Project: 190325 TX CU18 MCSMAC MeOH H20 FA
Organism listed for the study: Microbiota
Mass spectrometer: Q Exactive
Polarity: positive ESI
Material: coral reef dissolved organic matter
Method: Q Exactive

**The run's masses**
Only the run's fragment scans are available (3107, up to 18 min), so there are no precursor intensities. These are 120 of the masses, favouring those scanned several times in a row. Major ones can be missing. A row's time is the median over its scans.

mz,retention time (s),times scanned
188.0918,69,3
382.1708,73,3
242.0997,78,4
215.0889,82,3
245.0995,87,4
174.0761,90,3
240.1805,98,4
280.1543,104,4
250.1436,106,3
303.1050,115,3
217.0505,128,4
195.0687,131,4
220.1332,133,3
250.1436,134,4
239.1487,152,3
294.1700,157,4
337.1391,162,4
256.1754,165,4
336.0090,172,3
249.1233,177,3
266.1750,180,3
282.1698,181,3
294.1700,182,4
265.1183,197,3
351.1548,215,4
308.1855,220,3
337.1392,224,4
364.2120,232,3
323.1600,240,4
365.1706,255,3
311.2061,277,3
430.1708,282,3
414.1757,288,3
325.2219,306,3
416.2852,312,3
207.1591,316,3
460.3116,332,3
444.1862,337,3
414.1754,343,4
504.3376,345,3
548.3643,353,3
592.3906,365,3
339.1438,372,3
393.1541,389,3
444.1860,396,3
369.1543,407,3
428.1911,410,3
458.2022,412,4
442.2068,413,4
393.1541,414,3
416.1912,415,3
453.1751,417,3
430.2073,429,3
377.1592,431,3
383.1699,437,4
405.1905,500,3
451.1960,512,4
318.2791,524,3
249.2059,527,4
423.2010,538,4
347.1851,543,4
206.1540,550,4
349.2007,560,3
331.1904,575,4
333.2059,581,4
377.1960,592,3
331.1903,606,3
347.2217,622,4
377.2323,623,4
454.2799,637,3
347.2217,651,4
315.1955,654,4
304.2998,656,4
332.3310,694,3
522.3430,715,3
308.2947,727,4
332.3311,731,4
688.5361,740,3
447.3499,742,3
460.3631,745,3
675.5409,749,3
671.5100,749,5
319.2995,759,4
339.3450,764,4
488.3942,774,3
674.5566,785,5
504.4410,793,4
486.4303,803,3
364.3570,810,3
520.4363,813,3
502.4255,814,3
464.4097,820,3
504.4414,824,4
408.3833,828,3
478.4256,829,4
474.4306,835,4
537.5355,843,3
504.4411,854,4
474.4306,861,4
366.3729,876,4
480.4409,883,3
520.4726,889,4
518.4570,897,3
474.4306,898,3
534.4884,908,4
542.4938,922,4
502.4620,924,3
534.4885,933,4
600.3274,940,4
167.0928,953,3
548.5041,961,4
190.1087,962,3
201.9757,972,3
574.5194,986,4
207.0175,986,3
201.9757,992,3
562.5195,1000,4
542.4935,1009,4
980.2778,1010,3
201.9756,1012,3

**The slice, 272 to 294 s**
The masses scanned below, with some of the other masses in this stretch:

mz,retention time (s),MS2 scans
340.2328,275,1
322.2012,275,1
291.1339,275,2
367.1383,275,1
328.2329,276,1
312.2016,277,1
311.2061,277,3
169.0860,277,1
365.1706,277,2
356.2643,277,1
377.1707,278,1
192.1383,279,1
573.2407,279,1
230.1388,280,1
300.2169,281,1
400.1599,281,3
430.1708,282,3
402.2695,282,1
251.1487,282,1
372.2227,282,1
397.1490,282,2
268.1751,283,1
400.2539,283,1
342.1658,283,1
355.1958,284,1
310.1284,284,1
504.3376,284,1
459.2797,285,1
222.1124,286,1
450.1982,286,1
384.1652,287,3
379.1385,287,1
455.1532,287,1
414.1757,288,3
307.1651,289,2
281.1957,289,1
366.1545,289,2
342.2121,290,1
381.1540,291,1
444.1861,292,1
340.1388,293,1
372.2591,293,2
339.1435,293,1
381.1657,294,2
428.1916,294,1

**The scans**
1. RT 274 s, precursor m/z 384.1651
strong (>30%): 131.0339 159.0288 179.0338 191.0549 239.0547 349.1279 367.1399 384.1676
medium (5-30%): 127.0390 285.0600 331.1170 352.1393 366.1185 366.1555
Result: Composition C18H26NO8+; not identified further.
Peak assignments: 127.0390 C6H7O3+; 131.0339 C5H7O4+; 159.0288 C6H7O5+; 179.0338 C9H7O4+; 191.0549 C7H11O6+; 239.0547 C11H11O6+; 352.1393 C17H22NO7+; 366.1555 C18H24NO7+; 367.1399 C18H23O8+; 384.1676 C18H26NO8+ precursor

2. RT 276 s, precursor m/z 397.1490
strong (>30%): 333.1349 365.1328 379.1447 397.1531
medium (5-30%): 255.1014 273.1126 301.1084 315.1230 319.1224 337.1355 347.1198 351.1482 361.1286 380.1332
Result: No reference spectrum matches. No formula scored well. Neutral losses: 2 H2O to 361.1286, CH2O2 + H2O to 333.1349.

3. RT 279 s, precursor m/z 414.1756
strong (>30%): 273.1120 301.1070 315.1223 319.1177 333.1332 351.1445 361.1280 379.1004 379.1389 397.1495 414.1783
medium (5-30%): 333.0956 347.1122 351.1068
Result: Ion C19H28NO9+, likely [M+NH4]+ of C19H24O9; structure open.
Peak assignments: 273.1120 C16H17O4+; 301.1070 C17H17O5+; 319.1177 C17H19O6+; 333.1332 C18H21O6+; 351.1445 C18H23O7+; 361.1280 C19H21O7+; 379.1389 C19H23O8+; 397.1495 C19H25O9+; 414.1783 C19H28NO9+ precursor

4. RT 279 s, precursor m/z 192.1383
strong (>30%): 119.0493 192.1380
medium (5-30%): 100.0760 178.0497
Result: Composition C12H18NO+; not identified further.
Peak assignments: 100.0760 C5H10NO+; 119.0493 C8H7O+; 192.1380 C12H18NO+ precursor

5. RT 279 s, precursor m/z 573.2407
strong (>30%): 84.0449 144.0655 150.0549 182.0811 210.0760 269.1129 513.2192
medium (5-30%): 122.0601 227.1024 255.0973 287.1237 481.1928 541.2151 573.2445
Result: Composition C24H37N4O12+; not identified further.
Peak assignments: 84.0449 C4H6NO+; 122.0601 C7H8NO+; 144.0655 C6H10NO3+; 150.0549 C8H8NO2+; 182.0811 C9H12NO3+; 210.0760 C10H12NO4+; 227.1024 C10H15N2O4+; 255.0973 C11H15N2O5+; 269.1129 C12H17N2O5+; 287.1237 C12H19N2O6+; 481.1928 C21H29N4O9+; 513.2192 C22H33N4O10+; 541.2151 C23H33N4O11+; 573.2445 C24H37N4O12+ precursor

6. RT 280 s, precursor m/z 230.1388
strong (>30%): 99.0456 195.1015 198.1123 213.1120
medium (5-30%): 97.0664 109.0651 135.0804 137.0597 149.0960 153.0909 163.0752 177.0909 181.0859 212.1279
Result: Composition C11H20NO4+; not identified further.
Peak assignments: 109.0651 C7H9O+; 135.0804 C9H11O+; 137.0597 C8H9O2+; 149.0960 C10H13O+; 153.0909 C9H13O2+; 163.0752 C10H11O2+; 177.0909 C11H13O2+; 181.0859 C10H13O3+; 195.1015 C11H15O3+; 198.1123 C10H16NO3+; 212.1279 C11H18NO3+; 213.1120 C11H17O4+

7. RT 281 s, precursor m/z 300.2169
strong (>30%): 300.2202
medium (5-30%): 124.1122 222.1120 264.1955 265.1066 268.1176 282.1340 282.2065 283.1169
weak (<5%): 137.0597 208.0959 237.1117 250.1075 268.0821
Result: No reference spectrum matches. No formula scored well. Neutral losses: H2O to 282.2065, 2 H2O to 264.1955. Low-mass fragments fit 124.1122 C8H14N+.

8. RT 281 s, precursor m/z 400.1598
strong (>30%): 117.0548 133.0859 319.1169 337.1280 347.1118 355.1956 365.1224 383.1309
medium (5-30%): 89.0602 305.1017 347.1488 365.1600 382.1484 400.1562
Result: Ion C18H26NO9+, likely [M+NH4]+ of C18H22O9; structure open.

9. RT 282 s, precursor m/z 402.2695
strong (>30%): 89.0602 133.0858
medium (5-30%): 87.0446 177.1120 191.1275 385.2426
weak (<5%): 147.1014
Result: Ion C17H40NO9+, likely [M+NH4]+ of C17H36O9; structure open.
Peak assignments: 87.0446 C4H7O2+; 89.0602 C4H9O2+; 133.0858 C6H13O3+; 147.1014 C7H15O3+; 177.1120 C8H17O4+; 191.1275 C9H19O4+

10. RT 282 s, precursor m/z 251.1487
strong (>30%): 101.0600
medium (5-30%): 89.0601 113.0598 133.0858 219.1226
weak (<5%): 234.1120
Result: Ion C11H23O6+, likely [M+H]+ of C11H22O6; structure open. Class: Organooxygen compounds.
Peak assignments: 89.0601 C4H9O2+; 101.0600 C5H9O2+; 113.0598 C6H9O2+; 133.0858 C6H13O3+; 219.1226 C10H19O5+

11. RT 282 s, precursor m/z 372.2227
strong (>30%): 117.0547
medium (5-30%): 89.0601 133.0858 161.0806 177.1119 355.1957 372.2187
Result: [M+NH4]+ of C15H30O9, probably COC(=O)COCCOCCOCCOCCOCCOCCO.
Peak assignments: 89.0601 C4H9O2+ from *CCOCCO; 117.0547 C5H9O3+; 133.0858 C6H13O3+ from *CCOCCOCCO; 161.0806 C7H13O4+; 177.1119 C8H17O4+ from *CCOCCOCCOCCO
Structure candidates for C15H30O9 [M+NH4]+, most likely first: COC(=O)COCCOCCOCCOCCOCCOCCO, p=73%; O=C(O)CCOCCOCCOCCOCCOCCOCCO, p=5%; something else, p=22%

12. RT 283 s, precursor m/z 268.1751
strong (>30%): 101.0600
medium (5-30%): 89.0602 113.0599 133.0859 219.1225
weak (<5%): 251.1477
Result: Appears at about the same time as scan 10, and the two masses fit one molecule, C11H22O6, as [M+H]+ there and [M+NH4]+ here. So this ion is probably C11H26NO6+.
Peak assignments: 89.0602 C4H9O2+; 101.0600 C5H9O2+; 113.0599 C6H9O2+; 133.0859 C6H13O3+; 219.1225 C10H19O5+

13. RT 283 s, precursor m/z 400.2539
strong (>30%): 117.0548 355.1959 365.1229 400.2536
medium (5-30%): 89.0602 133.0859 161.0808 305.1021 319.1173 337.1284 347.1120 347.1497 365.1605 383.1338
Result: Ion C17H38NO9+, likely [M+NH4]+ of C17H34O9; structure open.

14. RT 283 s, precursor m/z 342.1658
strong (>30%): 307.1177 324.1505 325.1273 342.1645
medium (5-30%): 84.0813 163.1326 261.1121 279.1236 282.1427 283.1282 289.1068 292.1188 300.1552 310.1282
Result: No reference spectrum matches. No formula scored well. Neutral losses: C2H2O to 300.1552. Low-mass fragments fit 84.0813 C5H10N+. Possible markers: 84.0813 (lysine or pipecolate immonium).

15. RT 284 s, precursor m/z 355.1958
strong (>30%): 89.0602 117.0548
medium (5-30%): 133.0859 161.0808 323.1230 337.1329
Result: Appears at about the same time as scan 11, and the two masses fit one molecule, C15H30O9, as [M+NH4]+ there and [M+H]+ here. [M+H]+ of C15H30O9; a weak lead is COC(=O)COCCOCCOCCOCCOCCOCCO or something close to it. Class: Carboxylic acids and derivatives.
Peak assignments: 89.0602 C4H9O2+; 117.0548 C5H9O3+; 133.0859 C6H13O3+; 161.0808 C7H13O4+
Structure candidates for C15H30O9 [M+H]+, most likely first: COC(=O)COCCOCCOCCOCCOCCOCCO, p=27%; something else, p=73%

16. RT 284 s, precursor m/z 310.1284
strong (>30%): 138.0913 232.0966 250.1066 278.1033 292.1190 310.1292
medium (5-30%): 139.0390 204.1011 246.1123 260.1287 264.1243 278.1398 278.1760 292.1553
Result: Composition C15H20NO6+; not identified further.
Peak assignments: 138.0913 C8H12NO+; 139.0390 C7H7O3+; 232.0966 C13H14NO3+; 246.1123 C14H16NO3+; 264.1243 C14H18NO4+; 278.1033 C14H16NO5+; 292.1190 C15H18NO5+; 310.1292 C15H20NO6+ precursor

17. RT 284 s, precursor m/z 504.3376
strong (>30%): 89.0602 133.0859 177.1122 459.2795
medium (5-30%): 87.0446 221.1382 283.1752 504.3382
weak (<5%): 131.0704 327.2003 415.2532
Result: [M+NH4]+ of C22H46O11; a weak lead is OCCOCCOCCOCCOCCCCOCCOCCOCCOCCOCCO or something close to it.
Peak assignments: 87.0446 C4H7O2+; 89.0602 C4H9O2+; 131.0704 C6H11O3+; 133.0859 C6H13O3+; 177.1122 C8H17O4+; 221.1382 C10H21O5+; 283.1752 C12H27O7+; 504.3382 C22H50NO11+ precursor

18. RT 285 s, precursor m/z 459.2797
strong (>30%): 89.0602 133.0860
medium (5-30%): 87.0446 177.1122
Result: [M+H]+ of C20H42O11, probably decaethylene glycol, OCCOCCOCCOCCOCCOCCOCCOCCOCCOCCO. Class: Organooxygen compounds.
Peak assignments: 87.0446 C4H7O2+; 89.0602 C4H9O2+ from *CCOCCO; 133.0860 C6H13O3+ from *CCOCCOCCO; 177.1122 C8H17O4+ from *CCOCCOCCOCCO
Structure candidates for C20H42O11 [M+H]+, most likely first: decaethylene glycol, OCCOCCOCCOCCOCCOCCOCCOCCOCCOCCO, p=88%; something else, p=12%

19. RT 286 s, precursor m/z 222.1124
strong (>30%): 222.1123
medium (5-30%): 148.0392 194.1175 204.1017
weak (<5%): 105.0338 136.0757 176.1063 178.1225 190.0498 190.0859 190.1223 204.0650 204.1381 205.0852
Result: Composition C12H16NO3+; not identified further.
Peak assignments: 105.0338 C7H5O+; 136.0757 C8H10NO+; 148.0392 C8H6NO2+; 178.1225 C11H16NO+; 190.0859 C11H12NO2+; 194.1175 C11H16NO2+; 204.1017 C12H14NO2+; 222.1123 C12H16NO3+ precursor

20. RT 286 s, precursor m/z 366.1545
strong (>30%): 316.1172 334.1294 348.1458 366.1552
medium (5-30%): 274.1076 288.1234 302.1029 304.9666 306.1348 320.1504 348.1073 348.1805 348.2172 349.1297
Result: Composition C18H24NO7+; not identified further.
Peak assignments: 274.1076 C15H16NO4+; 288.1234 C16H18NO4+; 302.1029 C16H16NO5+; 306.1348 C16H20NO5+; 320.1504 C17H22NO5+; 334.1294 C17H20NO6+; 348.1458 C18H22NO6+; 349.1297 C18H21O7+; 366.1552 C18H24NO7+ precursor

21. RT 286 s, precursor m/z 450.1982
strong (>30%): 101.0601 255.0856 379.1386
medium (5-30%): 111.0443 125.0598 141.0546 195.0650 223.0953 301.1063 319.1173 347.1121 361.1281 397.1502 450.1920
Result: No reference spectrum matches. No formula scored well. Low-mass fragments fit 141.0546 C7H9O3+, 125.0598 C7H9O2+, 111.0443 C6H7O2+, 101.0601 C5H9O2+.

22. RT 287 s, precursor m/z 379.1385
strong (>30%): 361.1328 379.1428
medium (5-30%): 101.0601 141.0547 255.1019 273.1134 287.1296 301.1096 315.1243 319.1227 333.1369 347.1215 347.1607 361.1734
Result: Elutes with scan 3, and together they fit one molecule, C19H24O9, as [M+NH4]+ there and [M+H-H2O]+ here. Without that clue: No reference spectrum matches. No formula scored well. Neutral losses: CH2O2 + H2O to 315.1243. Low-mass fragments fit 141.0547 C7H9O3+, 101.0601 C5H9O2+.

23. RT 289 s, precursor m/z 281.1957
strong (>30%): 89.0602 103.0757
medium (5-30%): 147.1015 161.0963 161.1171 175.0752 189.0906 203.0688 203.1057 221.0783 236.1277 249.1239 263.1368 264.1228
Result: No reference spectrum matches. Candidate ion formulas, none certain: C13H29O6+, score 0.57. Top candidate: [M+H]+ of C13H28O6. Under C13H29O6+: assigned ions: 161.1171 C8H17O3+, 147.1015 C7H15O3+, 103.0757 C5H11O2+, 89.0602 C4H9O2+.

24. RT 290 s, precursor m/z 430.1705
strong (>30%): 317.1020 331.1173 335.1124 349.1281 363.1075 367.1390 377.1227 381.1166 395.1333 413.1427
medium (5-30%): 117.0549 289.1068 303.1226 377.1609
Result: Ion C19H28NO10+, likely [M+NH4]+ of C19H24O10; structure open.
Peak assignments: 117.0549 C5H9O3+; 289.1068 C16H17O5+; 303.1226 C17H19O5+; 317.1020 C17H17O6+; 335.1124 C17H19O7+; 349.1281 C18H21O7+; 363.1075 C18H19O8+; 367.1390 C18H23O8+

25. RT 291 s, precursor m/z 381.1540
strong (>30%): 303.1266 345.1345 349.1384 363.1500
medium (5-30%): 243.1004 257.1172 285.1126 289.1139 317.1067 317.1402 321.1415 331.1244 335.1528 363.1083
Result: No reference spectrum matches. No formula scored well. Neutral losses: 2 H2O to 345.1345.

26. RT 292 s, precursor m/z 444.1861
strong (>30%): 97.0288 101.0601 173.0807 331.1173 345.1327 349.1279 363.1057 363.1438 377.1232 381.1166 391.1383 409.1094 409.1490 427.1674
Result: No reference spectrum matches. No formula scored well. Neutral losses: H2O + NH3 to 409.1490. Low-mass fragments fit 101.0601 C5H9O2+, 97.0288 C5H5O2+.

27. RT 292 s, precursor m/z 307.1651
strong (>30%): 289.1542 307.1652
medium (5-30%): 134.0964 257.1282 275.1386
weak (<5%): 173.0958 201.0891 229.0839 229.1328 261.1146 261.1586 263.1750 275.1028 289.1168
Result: Ion C16H23N2O4+, likely [M+H]+ of C16H22N2O4; structure open.

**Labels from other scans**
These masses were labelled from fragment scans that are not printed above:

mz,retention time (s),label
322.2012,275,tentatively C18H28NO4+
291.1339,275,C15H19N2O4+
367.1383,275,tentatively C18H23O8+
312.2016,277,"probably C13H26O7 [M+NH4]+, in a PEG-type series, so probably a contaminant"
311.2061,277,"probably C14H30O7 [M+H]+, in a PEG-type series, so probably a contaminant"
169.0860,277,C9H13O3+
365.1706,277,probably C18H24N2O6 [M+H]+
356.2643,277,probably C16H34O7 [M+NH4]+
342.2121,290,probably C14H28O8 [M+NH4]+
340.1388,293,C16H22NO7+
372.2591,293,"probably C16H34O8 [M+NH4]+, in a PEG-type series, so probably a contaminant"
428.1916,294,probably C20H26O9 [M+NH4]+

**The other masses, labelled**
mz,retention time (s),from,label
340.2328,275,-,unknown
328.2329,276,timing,"probably [M+NH4]+ of the molecule that gives 311.2061 (C14H30O7), in a PEG-type series, so probably a contaminant"
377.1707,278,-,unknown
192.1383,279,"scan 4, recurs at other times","C12H18NO+ (perhaps background, or a peak's tail)"
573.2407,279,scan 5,C24H37N4O12+
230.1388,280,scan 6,C11H20NO4+
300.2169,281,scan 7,unknown
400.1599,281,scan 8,probably C18H22O9 [M+NH4]+
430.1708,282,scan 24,probably C19H24O10 [M+NH4]+
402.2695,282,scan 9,probably C17H36O9 [M+NH4]+
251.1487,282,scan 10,probably C11H22O6 [M+H]+
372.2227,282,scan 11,"likely COC(=O)COCCOCCOCCOCCOCCOCCO, C15H30O9 [M+NH4]+, usually a lab contaminant"
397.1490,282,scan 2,unknown
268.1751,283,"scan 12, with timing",probably [M+NH4]+ of the molecule that gives 251.1487 (C11H22O6)
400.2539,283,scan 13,"probably C17H34O9 [M+NH4]+, in a PEG-type series, so probably a contaminant"
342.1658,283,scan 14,unknown
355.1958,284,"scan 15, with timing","probably [M+H]+ of the molecule that gives 372.2227 (likely COC(=O)COCCOCCOCCOCCOCCOCCO), usually a lab contaminant"
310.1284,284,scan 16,C15H20NO6+
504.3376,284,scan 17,"tentatively OCCOCCOCCOCCOCCCCOCCOCCOCCOCCOCCO or an isomer, C22H46O11 [M+NH4]+, usually a lab contaminant"
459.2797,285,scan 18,"likely decaethylene glycol, C20H42O11 [M+H]+, usually a lab contaminant"
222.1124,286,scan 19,C12H16NO3+
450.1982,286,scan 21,unknown
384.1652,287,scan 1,C18H26NO8+
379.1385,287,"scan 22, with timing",probably [M+H-H2O]+ of the molecule that gives 414.1757 (C19H24O9)
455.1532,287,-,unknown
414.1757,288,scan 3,probably C19H24O9 [M+NH4]+
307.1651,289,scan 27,probably C16H22N2O4 [M+H]+
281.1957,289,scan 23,unknown
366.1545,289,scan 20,C18H24NO7+
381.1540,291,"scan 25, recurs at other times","unknown (perhaps background, or a peak's tail)"
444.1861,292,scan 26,unknown
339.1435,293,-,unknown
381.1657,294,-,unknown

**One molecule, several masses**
- At 277 s, 2 masses probably come from one molecule, C14H30O7, in a PEG-type series, so probably a contaminant: 311.2061 [M+H]+ and 328.2329 [M+NH4]+.
- At 282 s, 2 masses probably come from one molecule, C11H22O6: 251.1487 [M+H]+ and 268.1751 [M+NH4]+.
- At 282 s, 2 masses probably come from one molecule, likely COC(=O)COCCOCCOCCOCCOCCOCCO (C15H30O9), usually a lab contaminant: 372.2227 [M+NH4]+ and 355.1958 [M+H]+.
- At 288 s, 2 masses probably come from one molecule, C19H24O9: 414.1757 [M+NH4]+ and 379.1385 [M+H-H2O]+.